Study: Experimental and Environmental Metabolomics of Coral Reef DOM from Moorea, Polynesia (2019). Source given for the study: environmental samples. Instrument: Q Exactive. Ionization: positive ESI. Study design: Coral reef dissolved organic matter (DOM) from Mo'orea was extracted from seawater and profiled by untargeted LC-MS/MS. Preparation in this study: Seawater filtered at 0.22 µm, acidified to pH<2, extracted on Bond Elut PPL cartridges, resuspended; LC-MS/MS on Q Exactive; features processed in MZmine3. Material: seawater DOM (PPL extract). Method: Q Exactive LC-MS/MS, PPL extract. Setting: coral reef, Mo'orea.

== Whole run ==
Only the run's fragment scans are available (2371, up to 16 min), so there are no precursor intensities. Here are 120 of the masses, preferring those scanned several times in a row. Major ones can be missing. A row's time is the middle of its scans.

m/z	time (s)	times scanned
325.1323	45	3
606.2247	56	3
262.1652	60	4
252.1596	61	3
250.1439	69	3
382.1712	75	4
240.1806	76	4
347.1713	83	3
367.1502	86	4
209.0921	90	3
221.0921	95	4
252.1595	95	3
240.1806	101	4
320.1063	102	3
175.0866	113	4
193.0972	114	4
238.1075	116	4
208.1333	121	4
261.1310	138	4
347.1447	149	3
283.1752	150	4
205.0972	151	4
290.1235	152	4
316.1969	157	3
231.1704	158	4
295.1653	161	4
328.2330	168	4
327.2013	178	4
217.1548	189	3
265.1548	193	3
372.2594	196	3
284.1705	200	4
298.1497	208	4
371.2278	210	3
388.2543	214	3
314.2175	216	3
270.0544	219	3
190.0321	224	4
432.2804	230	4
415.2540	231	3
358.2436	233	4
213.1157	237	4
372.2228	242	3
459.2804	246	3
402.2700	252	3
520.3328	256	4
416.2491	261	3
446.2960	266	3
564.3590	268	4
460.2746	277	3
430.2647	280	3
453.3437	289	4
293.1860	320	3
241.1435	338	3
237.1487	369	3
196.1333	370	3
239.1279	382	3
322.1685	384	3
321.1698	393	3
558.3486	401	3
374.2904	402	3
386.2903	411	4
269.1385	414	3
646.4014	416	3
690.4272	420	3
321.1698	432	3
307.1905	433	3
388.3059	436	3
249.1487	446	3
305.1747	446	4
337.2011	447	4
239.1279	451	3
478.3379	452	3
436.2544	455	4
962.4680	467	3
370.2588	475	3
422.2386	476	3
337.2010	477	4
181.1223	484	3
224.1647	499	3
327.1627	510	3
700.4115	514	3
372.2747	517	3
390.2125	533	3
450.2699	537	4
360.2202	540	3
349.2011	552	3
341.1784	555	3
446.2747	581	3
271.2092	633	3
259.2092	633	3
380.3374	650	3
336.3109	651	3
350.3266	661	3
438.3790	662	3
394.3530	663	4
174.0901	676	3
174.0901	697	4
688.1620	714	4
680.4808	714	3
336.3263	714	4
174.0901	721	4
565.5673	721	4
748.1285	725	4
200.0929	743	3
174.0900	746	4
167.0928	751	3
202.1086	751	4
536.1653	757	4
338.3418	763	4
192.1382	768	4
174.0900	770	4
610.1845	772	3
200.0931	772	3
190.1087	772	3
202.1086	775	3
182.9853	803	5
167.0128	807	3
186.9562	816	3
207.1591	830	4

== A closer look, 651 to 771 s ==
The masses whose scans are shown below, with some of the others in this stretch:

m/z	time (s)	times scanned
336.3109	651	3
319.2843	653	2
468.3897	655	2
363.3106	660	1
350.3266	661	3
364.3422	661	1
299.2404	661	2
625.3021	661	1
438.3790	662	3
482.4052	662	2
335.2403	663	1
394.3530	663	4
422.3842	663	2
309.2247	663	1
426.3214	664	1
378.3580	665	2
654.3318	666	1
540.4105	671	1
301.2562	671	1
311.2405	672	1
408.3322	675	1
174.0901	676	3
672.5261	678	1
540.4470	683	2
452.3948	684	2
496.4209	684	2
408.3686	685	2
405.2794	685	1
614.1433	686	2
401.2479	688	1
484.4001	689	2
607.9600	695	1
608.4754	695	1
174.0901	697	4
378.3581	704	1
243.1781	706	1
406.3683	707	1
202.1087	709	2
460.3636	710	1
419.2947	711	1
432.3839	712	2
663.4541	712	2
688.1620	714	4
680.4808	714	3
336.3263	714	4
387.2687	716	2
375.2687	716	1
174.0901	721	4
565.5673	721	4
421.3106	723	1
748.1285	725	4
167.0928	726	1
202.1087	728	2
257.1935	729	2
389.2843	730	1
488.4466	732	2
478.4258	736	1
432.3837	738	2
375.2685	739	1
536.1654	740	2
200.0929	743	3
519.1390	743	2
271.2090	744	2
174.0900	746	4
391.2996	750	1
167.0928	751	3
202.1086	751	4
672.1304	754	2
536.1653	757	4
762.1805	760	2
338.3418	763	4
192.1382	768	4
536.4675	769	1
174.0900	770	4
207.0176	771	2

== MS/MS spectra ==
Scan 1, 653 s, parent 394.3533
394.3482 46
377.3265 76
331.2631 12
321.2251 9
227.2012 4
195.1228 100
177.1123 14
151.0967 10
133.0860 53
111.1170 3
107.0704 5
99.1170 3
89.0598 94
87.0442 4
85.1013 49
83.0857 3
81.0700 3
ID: C21H48NO5+; most likely C21H44O5 as [M+NH4]+. No structure assigned. (p = 0.98). Likely class: Organooxygen compounds.
Annotated peaks: 394.3482 C21H48NO5+ (precursor); 377.3265 C21H45O5+; 195.1228 C8H19O5+; 151.0967 C6H15O4+; 107.0704 C4H11O3+; 85.1013 C6H13+
Candidates for C21H44O5 [M+NH4]+, with the chance of each: 2-[2-[2-(2-tridecoxyethoxy)ethoxy]ethoxy]ethanol, CCCCCCCCCCCCCOCCOCCOCCOCCO (0.39); 2-[2-[2-[2-(11-methyldodecoxy)ethoxy]ethoxy]ethoxy]ethanol, CC(C)CCCCCCCCCCOCCOCCOCCOCCO (0.11); CCCCCCCCCC(C)CCOCCOCCOCCOCCO (in silico) (0.03); not listed (0.47)

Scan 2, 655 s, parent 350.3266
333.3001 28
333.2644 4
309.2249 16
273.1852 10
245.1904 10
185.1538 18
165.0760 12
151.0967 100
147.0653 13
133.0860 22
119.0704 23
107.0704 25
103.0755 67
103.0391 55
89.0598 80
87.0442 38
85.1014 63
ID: C19H44NO4+; most likely C19H40O4 as [M+NH4]+. No structure assigned. (p = 0.77). Likely class: Organooxygen compounds.
Annotated peaks: 333.3001 C19H41O4+; 185.1538 C11H21O2+; 151.0967 C6H15O4+; 119.0704 C5H11O3+; 107.0704 C4H11O3+; 103.0755 C5H11O2+; 103.0391 C4H7O3+; 87.0442 C4H7O2+; 85.1014 C6H13+
Candidates for C19H40O4 [M+NH4]+, with the chance of each: 2-[2-(2-tridecoxyethoxy)ethoxy]ethanol, CCCCCCCCCCCCCOCCOCCOCCO (0.38); not listed (0.62)

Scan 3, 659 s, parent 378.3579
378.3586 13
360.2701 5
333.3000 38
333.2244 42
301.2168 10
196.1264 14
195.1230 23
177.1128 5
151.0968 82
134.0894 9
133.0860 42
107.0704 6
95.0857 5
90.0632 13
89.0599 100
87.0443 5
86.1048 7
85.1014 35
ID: [M+NH4]+ of C21H44O4; a weak lead is 2-[2-(2-pentadecoxyethoxy)ethoxy]ethanol, CCCCCCCCCCCCCCCOCCOCCOCCO or something close to it. (p = 0.51).
Annotated peaks: 378.3586 C21H48NO4+ (precursor); 333.3000 C19H41O4+; 151.0968 C6H15O4+; 107.0704 C4H11O3+; 95.0857 C7H11+; 87.0443 C4H7O2+; 85.1014 C6H13+
Candidates for C21H44O4 [M+NH4]+, with the chance of each: 2-[2-(2-pentadecoxyethoxy)ethoxy]ethanol, CCCCCCCCCCCCCCCOCCOCCOCCO (0.23); not listed (0.77)

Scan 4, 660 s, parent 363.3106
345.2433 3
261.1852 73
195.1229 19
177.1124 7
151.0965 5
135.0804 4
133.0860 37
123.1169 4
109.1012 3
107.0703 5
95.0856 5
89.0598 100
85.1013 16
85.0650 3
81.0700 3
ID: [M+H]+ of C20H42O5; a weak lead is 3,6,9,12-Tetraoxatetracosan-1-ol, CCCCCCCCCCCCOCCOCCOCCOCCO or something close to it. (p = 0.69). Likely class: Organooxygen compounds.
Annotated peaks: 195.1229 C8H19O5+; 151.0965 C6H15O4+; 107.0703 C4H11O3+; 95.0856 C7H11+; 85.1013 C6H13+
Candidates for C20H42O5 [M+H]+, with the chance of each: 3,6,9,12-Tetraoxatetracosan-1-ol, CCCCCCCCCCCCOCCOCCOCCOCCO (0.28); not listed (0.72)

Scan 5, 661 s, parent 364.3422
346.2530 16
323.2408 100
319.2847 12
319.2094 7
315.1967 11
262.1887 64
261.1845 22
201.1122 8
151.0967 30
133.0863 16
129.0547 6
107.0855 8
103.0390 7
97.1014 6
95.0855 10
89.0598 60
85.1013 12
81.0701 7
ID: Best ion formula, uncertain: C20H46NO4+. This scan alone may not settle the call.

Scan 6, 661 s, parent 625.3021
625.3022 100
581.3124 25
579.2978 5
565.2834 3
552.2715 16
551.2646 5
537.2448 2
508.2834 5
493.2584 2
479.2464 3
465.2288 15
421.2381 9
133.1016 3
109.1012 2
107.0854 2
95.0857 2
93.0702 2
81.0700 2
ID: C36H41N4O6+; most likely C36H40N4O6 as [M+H]+. No structure assigned. (p = 0.84). Likely class: Tetrapyrroles and derivatives.
Annotated peaks: 625.3022 C36H41N4O6+ (precursor); 581.3124 C35H41N4O4+; 579.2978 C35H39N4O4+; 552.2715 C33H36N4O4+•; 551.2646 C33H35N4O4+; 479.2464 C32H33NO3+•; 133.1016 C10H13+; 109.1012 C8H13+; 107.0854 C8H11+; 95.0857 C7H11+; 93.0702 C7H9+; 81.0700 C6H9+

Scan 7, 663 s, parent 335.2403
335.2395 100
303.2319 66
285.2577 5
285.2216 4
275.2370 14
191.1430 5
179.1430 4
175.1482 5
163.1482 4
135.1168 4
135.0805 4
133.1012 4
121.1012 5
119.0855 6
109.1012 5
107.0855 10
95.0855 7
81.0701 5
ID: By mass alone: 163.1482 C12H19+, 135.1168 C10H15+, 135.0805 C9H11O+, 133.1012 C10H13+, 121.1012 C9H13+, 119.0855 C9H11+, 109.1012 C8H13+, 107.0855 C8H11+, 95.0855 C7H11+, 81.0701 C6H9+. No formula scored well. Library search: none.

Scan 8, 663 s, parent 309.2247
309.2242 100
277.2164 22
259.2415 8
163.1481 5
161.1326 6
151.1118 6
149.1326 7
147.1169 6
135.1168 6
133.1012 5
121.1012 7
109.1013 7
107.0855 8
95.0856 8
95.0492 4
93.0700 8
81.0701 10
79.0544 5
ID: Best ion formula, uncertain: C19H33OS+. This scan alone may not settle the call. (p = 0.87).
Annotated peaks: 309.2242 C19H33OS+ (precursor); 259.2415 C19H31+; 163.1481 C12H19+; 161.1326 C12H17+; 151.1118 C10H15O+; 149.1326 C11H17+; 147.1169 C11H15+; 135.1168 C10H15+; 133.1012 C10H13+; 121.1012 C9H13+; 109.1013 C8H13+; 107.0855 C8H11+; 95.0856 C7H11+; 95.0492 C6H7O+; 93.0700 C7H9+; 81.0701 C6H9+; 79.0544 C6H7+

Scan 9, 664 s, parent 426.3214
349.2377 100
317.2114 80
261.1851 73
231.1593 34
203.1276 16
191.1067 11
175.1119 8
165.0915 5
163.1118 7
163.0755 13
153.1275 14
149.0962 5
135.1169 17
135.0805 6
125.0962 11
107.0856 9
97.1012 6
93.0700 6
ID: Best ion formula, uncertain: C24H44NO5+. (p = 0.65).
Annotated peaks: 349.2377 C21H33O4+; 231.1593 C12H23O4+; 203.1276 C10H19O4+; 191.1067 C12H15O2+; 175.1119 C12H15O+; 165.0915 C10H13O2+; 163.1118 C11H15O+; 163.0755 C10H11O2+; 153.1275 C10H17O+; 149.0962 C10H13O+; 135.1169 C10H15+; 135.0805 C9H11O+; 125.0962 C8H13O+; 107.0856 C8H11+; 97.1012 C7H13+; 93.0700 C7H9+

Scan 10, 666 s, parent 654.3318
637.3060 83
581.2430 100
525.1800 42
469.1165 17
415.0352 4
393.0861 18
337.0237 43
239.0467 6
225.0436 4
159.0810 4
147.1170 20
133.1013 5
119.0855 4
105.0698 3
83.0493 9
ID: [M+NH4]+ of C33H50O8P2; best candidate, uncertain: CC(C)(C)c1ccc(OP2(=O)OCC3(CO2)COP(=O)(Oc2ccc(C(C)(C)C)cc2C(C)(C)C)OC3)c(C(C)(C)C)c1. (p = 0.65). Likely class: Organic phosphoric acids and derivatives.
Annotated peaks: 637.3060 C33H51O8P2+; 581.2430 C29H43O8P2+; 525.1800 C25H35O8P2+; 469.1165 C21H27O8P2+; 393.0861 C15H23O8P2+; 337.0237 C11H15O8P2+; 239.0467 C11H12O4P+; 147.1170 C11H15+; 133.1013 C10H13+; 83.0493 C5H7O+
Candidates for C33H50O8P2 [M+NH4]+, with the chance of each: CC(C)(C)c1ccc(OP2(=O)OCC3(CO2)COP(=O)(Oc2ccc(C(C)(C)C)cc2C(C)(C)C)OC3)c(C(C)(C)C)c1 (0.65); not listed (0.35)

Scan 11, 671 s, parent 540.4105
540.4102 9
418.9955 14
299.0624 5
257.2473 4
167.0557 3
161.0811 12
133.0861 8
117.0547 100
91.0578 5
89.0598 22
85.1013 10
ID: [M+NH4]+ of C27H54O9; a weak lead is CCCCCCCCCCCCOCCOCCOCCOCCOCCOCCOCC(=O)OC or something close to it. (p = 0.51). Likely class: Carboxylic acids and derivatives.
Annotated peaks: 540.4102 C27H58NO9+ (precursor); 161.0811 C7H13O4+; 133.0861 C6H13O3+; 117.0547 C5H9O3+; 89.0598 C4H9O2+; 85.1013 C6H13+
Candidates for C27H54O9 [M+NH4]+, with the chance of each: CCCCCCCCCCCCOCCOCCOCCOCCOCCOCCOCC(=O)OC (0.37); not listed (0.63)

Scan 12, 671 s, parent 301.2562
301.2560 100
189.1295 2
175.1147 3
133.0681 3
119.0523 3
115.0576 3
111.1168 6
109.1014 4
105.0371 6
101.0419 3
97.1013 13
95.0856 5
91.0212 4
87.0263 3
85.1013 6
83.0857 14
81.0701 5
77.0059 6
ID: C18H37OS+; most likely C18H36OS as [M+H]+. No structure assigned. (p = 0.74).
Annotated peaks: 301.2560 C18H37OS+ (precursor); 175.1147 C9H19OS+; 133.0681 C6H13OS+; 119.0523 C5H11OS+; 115.0576 C6H11S+; 111.1168 C8H15+; 109.1014 C8H13+; 105.0371 C4H9OS+; 101.0419 C5H9S+; 97.1013 C7H13+; 95.0856 C7H11+; 91.0212 C3H7OS+; 87.0263 C4H7S+; 85.1013 C6H13+; 83.0857 C6H11+; 81.0701 C6H9+; 77.0059 C2H5OS+

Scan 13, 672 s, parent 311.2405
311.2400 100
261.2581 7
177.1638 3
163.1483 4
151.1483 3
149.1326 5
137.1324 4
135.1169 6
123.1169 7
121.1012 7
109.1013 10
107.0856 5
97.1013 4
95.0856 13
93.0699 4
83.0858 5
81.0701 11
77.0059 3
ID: By mass alone: 163.1483 C12H19+, 151.1483 C11H19+, 149.1326 C11H17+, 137.1324 C10H17+, 135.1169 C10H15+, 123.1169 C9H15+, 121.1012 C9H13+, 109.1013 C8H13+, 107.0856 C8H11+, 97.1013 C7H13+, 95.0856 C7H11+, 93.0699 C7H9+, 83.0858 C6H11+, 81.0701 C6H9+. Candidate ion formulas, none certain: C19H35OS+ 0.45. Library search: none.

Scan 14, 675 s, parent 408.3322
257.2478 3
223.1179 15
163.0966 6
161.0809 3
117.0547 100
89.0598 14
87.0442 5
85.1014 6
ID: Likely methyl 2-[2-[2-(2-dodecoxyethoxy)ethoxy]ethoxy]acetate, CCCCCCCCCCCCOCCOCCOCCOCC(=O)OC or a close isomer (C21H42O6, [M+NH4]+). (p = 0.73). Likely class: Carboxylic acids and derivatives.
Annotated peaks: 223.1179 C9H19O6+; 163.0966 C7H15O4+; 117.0547 C5H9O3+; 87.0442 C4H7O2+; 85.1014 C6H13+

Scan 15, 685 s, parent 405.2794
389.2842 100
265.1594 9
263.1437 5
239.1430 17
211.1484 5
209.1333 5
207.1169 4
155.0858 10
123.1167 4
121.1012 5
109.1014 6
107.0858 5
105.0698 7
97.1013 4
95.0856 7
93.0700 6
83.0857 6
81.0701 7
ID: The ion is C28H37O2+. This scan alone may not settle the call.

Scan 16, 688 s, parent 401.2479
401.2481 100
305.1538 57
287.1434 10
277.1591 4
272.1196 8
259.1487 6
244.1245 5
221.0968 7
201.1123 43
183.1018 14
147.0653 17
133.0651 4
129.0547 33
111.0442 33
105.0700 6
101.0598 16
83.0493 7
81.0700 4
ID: By mass alone: 147.0653 C6H11O4+, 129.0547 C6H9O3+, 111.0442 C6H7O2+, 105.0700 C8H9+, 101.0598 C5H9O2+, 83.0493 C5H7O+, 81.0700 C6H9+. No formula scored well. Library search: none.

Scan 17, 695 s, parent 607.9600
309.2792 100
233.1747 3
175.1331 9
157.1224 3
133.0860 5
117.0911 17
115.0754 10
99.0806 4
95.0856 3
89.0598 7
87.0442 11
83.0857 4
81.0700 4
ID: By mass alone: 117.0911 C6H13O2+, 115.0754 C6H11O2+, 89.0598 C4H9O2+, 87.0442 C4H7O2+. No formula scored well. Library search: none.

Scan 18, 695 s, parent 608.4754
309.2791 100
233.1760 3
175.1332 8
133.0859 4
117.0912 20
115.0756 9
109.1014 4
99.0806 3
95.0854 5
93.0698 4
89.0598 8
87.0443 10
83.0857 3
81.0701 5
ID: By mass alone: 117.0912 C6H13O2+, 115.0756 C6H11O2+, 89.0598 C4H9O2+, 87.0443 C4H7O2+. Candidate ion formulas, none certain: C32H66NO9+ 0.15. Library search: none.

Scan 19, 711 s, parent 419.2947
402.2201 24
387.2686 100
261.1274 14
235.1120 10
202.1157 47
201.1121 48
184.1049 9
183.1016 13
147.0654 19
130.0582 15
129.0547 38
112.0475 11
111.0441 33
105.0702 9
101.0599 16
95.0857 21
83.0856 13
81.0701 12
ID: Neutral losses: CH4O to 387.2686. By mass alone: 147.0654 C6H11O4+, 129.0547 C6H9O3+, 111.0441 C6H7O2+, 105.0702 C8H9+, 101.0599 C5H9O2+, 95.0857 C7H11+, 83.0856 C6H11+, 81.0701 C6H9+. No formula scored well. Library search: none.

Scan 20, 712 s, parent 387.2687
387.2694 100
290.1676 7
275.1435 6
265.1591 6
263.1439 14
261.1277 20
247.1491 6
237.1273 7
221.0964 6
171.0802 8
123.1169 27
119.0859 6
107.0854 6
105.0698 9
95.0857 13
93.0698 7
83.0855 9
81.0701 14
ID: Candidate ion formulas, none certain: C28H35O+ 0.88. If C28H35O+: assigned ions: 275.1435 C20H19O+, 265.1591 C19H21O+, 263.1439 C19H19O+, 261.1277 C19H17O+, 247.1491 C19H19+, 237.1273 C17H17O+, 221.0964 C16H13O+, 171.0802 C12H11O+, 123.1169 C9H15+, 119.0859 C9H11+, 107.0854 C8H11+, 105.0698 C8H9+, 95.0857 C7H11+, 93.0698 C7H9+, 83.0855 C6H11+, 81.0701 C6H9+. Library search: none.

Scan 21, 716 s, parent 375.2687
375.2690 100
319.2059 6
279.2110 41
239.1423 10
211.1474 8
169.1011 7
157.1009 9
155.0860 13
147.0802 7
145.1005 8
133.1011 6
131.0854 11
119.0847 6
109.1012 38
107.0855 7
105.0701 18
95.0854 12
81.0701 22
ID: Best ion formula, uncertain: C27H35O+. (p = 0.72).
Annotated peaks: 375.2690 C27H35O+ (precursor); 319.2059 C23H27O+; 279.2110 C21H27+; 239.1423 C17H19O+; 211.1474 C16H19+; 169.1011 C13H13+; 157.1009 C12H13+; 155.0860 C12H11+; 147.0802 C10H11O+; 145.1005 C11H13+; 133.1011 C10H13+; 131.0854 C10H11+; 119.0847 C9H11+; 109.1012 C8H13+; 107.0855 C8H11+; 105.0701 C8H9+; 95.0854 C7H11+; 81.0701 C6H9+

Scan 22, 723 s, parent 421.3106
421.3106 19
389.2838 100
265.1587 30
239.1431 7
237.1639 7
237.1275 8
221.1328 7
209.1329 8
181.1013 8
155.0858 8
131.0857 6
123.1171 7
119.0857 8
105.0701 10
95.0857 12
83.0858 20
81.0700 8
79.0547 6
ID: Best ion formula, uncertain: C29H41O2+. This ion alone may not settle the call. (p = 0.71).
Annotated peaks: 421.3106 C29H41O2+ (precursor); 389.2838 C28H37O+; 265.1587 C19H21O+; 239.1431 C17H19O+; 237.1639 C18H21+; 237.1275 C17H17O+; 221.1328 C17H17+; 209.1329 C16H17+; 181.1013 C14H13+; 155.0858 C12H11+; 131.0857 C10H11+; 123.1171 C9H15+; 119.0857 C9H11+; 105.0701 C8H9+; 95.0857 C7H11+; 83.0858 C6H11+; 81.0700 C6H9+; 79.0547 C6H7+

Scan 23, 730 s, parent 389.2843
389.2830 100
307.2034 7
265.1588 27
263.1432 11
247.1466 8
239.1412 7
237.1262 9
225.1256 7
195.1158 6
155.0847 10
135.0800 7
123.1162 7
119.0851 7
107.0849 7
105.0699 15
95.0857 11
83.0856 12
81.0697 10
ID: Candidate ion formulas, none certain: C28H37O+ 0.52. If C28H37O+: peaks explained: 265.1588 C19H21O+, 263.1432 C19H19O+, 155.0847 C12H11+, 135.0800 C9H11O+, 123.1162 C9H15+, 119.0851 C9H11+, 107.0849 C8H11+, 105.0699 C8H9+, 95.0857 C7H11+, 83.0856 C6H11+, 81.0697 C6H9+. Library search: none.

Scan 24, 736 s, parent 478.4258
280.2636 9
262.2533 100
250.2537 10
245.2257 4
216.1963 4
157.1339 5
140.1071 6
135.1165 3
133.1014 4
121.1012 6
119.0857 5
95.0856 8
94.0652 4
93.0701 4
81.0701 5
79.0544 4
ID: A weak lead: Cer 30:3;O2, C30H55NO3, [M+H]+. (p = 0.58).
Annotated peaks: 280.2636 C18H34NO+; 262.2533 C18H32N+; 250.2537 C17H32N+; 245.2257 C18H29+; 140.1071 C8H14NO+; 133.1014 C10H13+; 121.1012 C9H13+; 119.0857 C9H11+; 95.0856 C7H11+; 94.0652 C6H8N+; 93.0701 C7H9+; 81.0701 C6H9+; 79.0544 C6H7+

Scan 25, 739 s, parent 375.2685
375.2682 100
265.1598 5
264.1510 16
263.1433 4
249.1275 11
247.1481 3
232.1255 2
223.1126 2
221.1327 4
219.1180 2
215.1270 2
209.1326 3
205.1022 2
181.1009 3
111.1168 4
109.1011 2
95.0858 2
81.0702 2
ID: Best ion formula, uncertain: C27H35O+. (p = 0.79).
Annotated peaks: 375.2682 C27H35O+ (precursor); 265.1598 C19H21O+; 264.1510 C19H20O+•; 263.1433 C19H19O+; 249.1275 C18H17O+; 247.1481 C19H19+; 232.1255 C18H16+•; 223.1126 C16H15O+; 221.1327 C17H17+; 209.1326 C16H17+; 205.1022 C16H13+; 181.1009 C14H13+; 111.1168 C8H15+; 109.1011 C8H13+; 95.0858 C7H11+; 81.0702 C6H9+

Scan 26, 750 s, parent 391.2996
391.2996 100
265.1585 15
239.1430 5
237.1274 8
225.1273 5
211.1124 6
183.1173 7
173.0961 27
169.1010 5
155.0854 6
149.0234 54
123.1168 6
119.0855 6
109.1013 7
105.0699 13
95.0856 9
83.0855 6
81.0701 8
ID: By mass alone: 169.1010 C13H13+, 155.0854 C12H11+, 123.1168 C9H15+, 119.0855 C9H11+, 109.1013 C8H13+, 105.0699 C8H9+, 95.0856 C7H11+, 83.0855 C6H11+, 81.0701 C6H9+. No formula scored well. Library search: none.

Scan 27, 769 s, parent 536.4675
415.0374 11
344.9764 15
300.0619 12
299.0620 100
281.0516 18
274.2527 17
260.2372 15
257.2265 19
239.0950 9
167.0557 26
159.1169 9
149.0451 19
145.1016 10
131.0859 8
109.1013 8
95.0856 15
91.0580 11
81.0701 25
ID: By mass alone: 159.1169 C12H15+, 145.1016 C11H13+, 131.0859 C10H11+, 109.1013 C8H13+, 95.0856 C7H11+, 81.0701 C6H9+. No formula scored well. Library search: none.

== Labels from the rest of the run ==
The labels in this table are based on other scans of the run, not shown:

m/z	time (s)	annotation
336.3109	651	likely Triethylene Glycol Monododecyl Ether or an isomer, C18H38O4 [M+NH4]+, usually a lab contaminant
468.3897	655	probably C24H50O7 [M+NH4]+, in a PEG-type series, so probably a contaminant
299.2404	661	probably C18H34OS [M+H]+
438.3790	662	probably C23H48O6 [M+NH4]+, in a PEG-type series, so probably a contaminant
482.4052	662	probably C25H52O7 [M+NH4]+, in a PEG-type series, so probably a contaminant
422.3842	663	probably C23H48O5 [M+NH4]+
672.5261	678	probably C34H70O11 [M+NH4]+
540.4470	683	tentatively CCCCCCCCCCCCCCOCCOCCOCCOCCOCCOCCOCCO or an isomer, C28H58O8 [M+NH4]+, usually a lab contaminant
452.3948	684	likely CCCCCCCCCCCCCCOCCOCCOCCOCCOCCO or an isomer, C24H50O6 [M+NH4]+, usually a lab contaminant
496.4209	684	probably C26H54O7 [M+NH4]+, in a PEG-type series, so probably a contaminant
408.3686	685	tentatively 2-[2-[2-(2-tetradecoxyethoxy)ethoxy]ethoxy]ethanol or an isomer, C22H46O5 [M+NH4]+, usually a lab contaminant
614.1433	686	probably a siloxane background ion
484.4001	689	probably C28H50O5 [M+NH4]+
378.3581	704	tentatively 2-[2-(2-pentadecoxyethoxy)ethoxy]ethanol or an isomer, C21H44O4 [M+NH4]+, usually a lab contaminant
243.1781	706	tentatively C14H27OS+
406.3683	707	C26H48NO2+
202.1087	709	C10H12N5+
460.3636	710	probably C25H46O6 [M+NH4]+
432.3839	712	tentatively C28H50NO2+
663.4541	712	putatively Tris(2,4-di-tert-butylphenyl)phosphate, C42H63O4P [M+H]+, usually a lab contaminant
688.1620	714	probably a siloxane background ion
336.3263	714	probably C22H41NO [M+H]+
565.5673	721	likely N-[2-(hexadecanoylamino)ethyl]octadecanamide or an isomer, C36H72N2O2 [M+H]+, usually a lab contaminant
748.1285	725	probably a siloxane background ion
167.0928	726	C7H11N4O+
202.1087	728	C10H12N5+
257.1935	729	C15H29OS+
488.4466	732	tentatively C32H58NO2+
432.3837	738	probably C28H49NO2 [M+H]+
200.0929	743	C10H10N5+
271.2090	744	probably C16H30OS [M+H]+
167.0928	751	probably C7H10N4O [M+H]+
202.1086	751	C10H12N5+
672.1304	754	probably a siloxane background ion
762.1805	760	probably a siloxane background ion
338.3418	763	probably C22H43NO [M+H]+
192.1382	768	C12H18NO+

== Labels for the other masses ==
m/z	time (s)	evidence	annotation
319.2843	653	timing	probably [M+H]+ of the molecule that gives 336.3109 (likely Triethylene Glycol Monododecyl Ether or an isomer), usually a lab contaminant
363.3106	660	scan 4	tentatively 3,6,9,12-Tetraoxatetracosan-1-ol or an isomer, C20H42O5 [M+H]+, usually a lab contaminant
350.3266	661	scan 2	probably C19H40O4 [M+NH4]+, in a PEG-type series, so probably a contaminant
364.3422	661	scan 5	tentatively C20H46NO4+, in a PEG-type series, so probably a contaminant
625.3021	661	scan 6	probably C36H40N4O6 [M+H]+
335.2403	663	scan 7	no label
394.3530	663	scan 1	probably C21H44O5 [M+NH4]+, in a PEG-type series, so probably a contaminant
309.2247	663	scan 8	tentatively C19H33OS+
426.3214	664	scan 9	tentatively C24H44NO5+
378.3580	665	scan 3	tentatively 2-[2-(2-pentadecoxyethoxy)ethoxy]ethanol or an isomer, C21H44O4 [M+NH4]+, usually a lab contaminant
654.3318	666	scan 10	tentatively CC(C)(C)c1ccc(OP2(=O)OCC3(CO2)COP(=O)(Oc2ccc(C(C)(C)C)cc2C(C)(C)C)OC3)c(C(C)(C)C)c1, C33H50O8P2 [M+NH4]+, usually a lab contaminant
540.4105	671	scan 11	tentatively CCCCCCCCCCCCOCCOCCOCCOCCOCCOCCOCC(=O)OC or an isomer, C27H54O9 [M+NH4]+, usually a lab contaminant
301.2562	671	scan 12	probably C18H36OS [M+H]+
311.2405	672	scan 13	no label
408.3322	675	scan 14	likely methyl 2-[2-[2-(2-dodecoxyethoxy)ethoxy]ethoxy]acetate or an isomer, C21H42O6 [M+NH4]+, usually a lab contaminant
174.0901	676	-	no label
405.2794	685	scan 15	probably C28H37O2+
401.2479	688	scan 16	no label
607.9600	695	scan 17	no label
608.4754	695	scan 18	no label
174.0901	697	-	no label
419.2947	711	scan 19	no label
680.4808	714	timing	probably [M+NH4]+ of the molecule that gives 663.4541 (putatively Tris(2,4-di-tert-butylphenyl)phosphate), usually a lab contaminant
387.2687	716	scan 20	no label
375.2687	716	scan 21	tentatively C27H35O+
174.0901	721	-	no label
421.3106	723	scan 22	tentatively C29H41O2+
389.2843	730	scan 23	no label
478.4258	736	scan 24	tentatively Cer 30:3;O2, C30H55NO3 [M+H]+
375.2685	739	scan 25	tentatively C27H35O+
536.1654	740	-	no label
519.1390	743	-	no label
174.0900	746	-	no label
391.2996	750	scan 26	no label
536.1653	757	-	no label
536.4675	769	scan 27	no label
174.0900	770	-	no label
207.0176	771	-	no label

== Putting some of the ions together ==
- At 651 s, 2 masses probably come from one molecule, likely Triethylene Glycol Monododecyl Ether or an isomer (C18H38O4), usually a lab contaminant: 336.3109 [M+NH4]+ and 319.2843 [M+H]+.
- At 712 s, 2 masses probably come from one molecule, putatively Tris(2,4-di-tert-butylphenyl)phosphate (C42H63O4P), usually a lab contaminant: 663.4541 [M+H]+ and 680.4808 [M+NH4]+.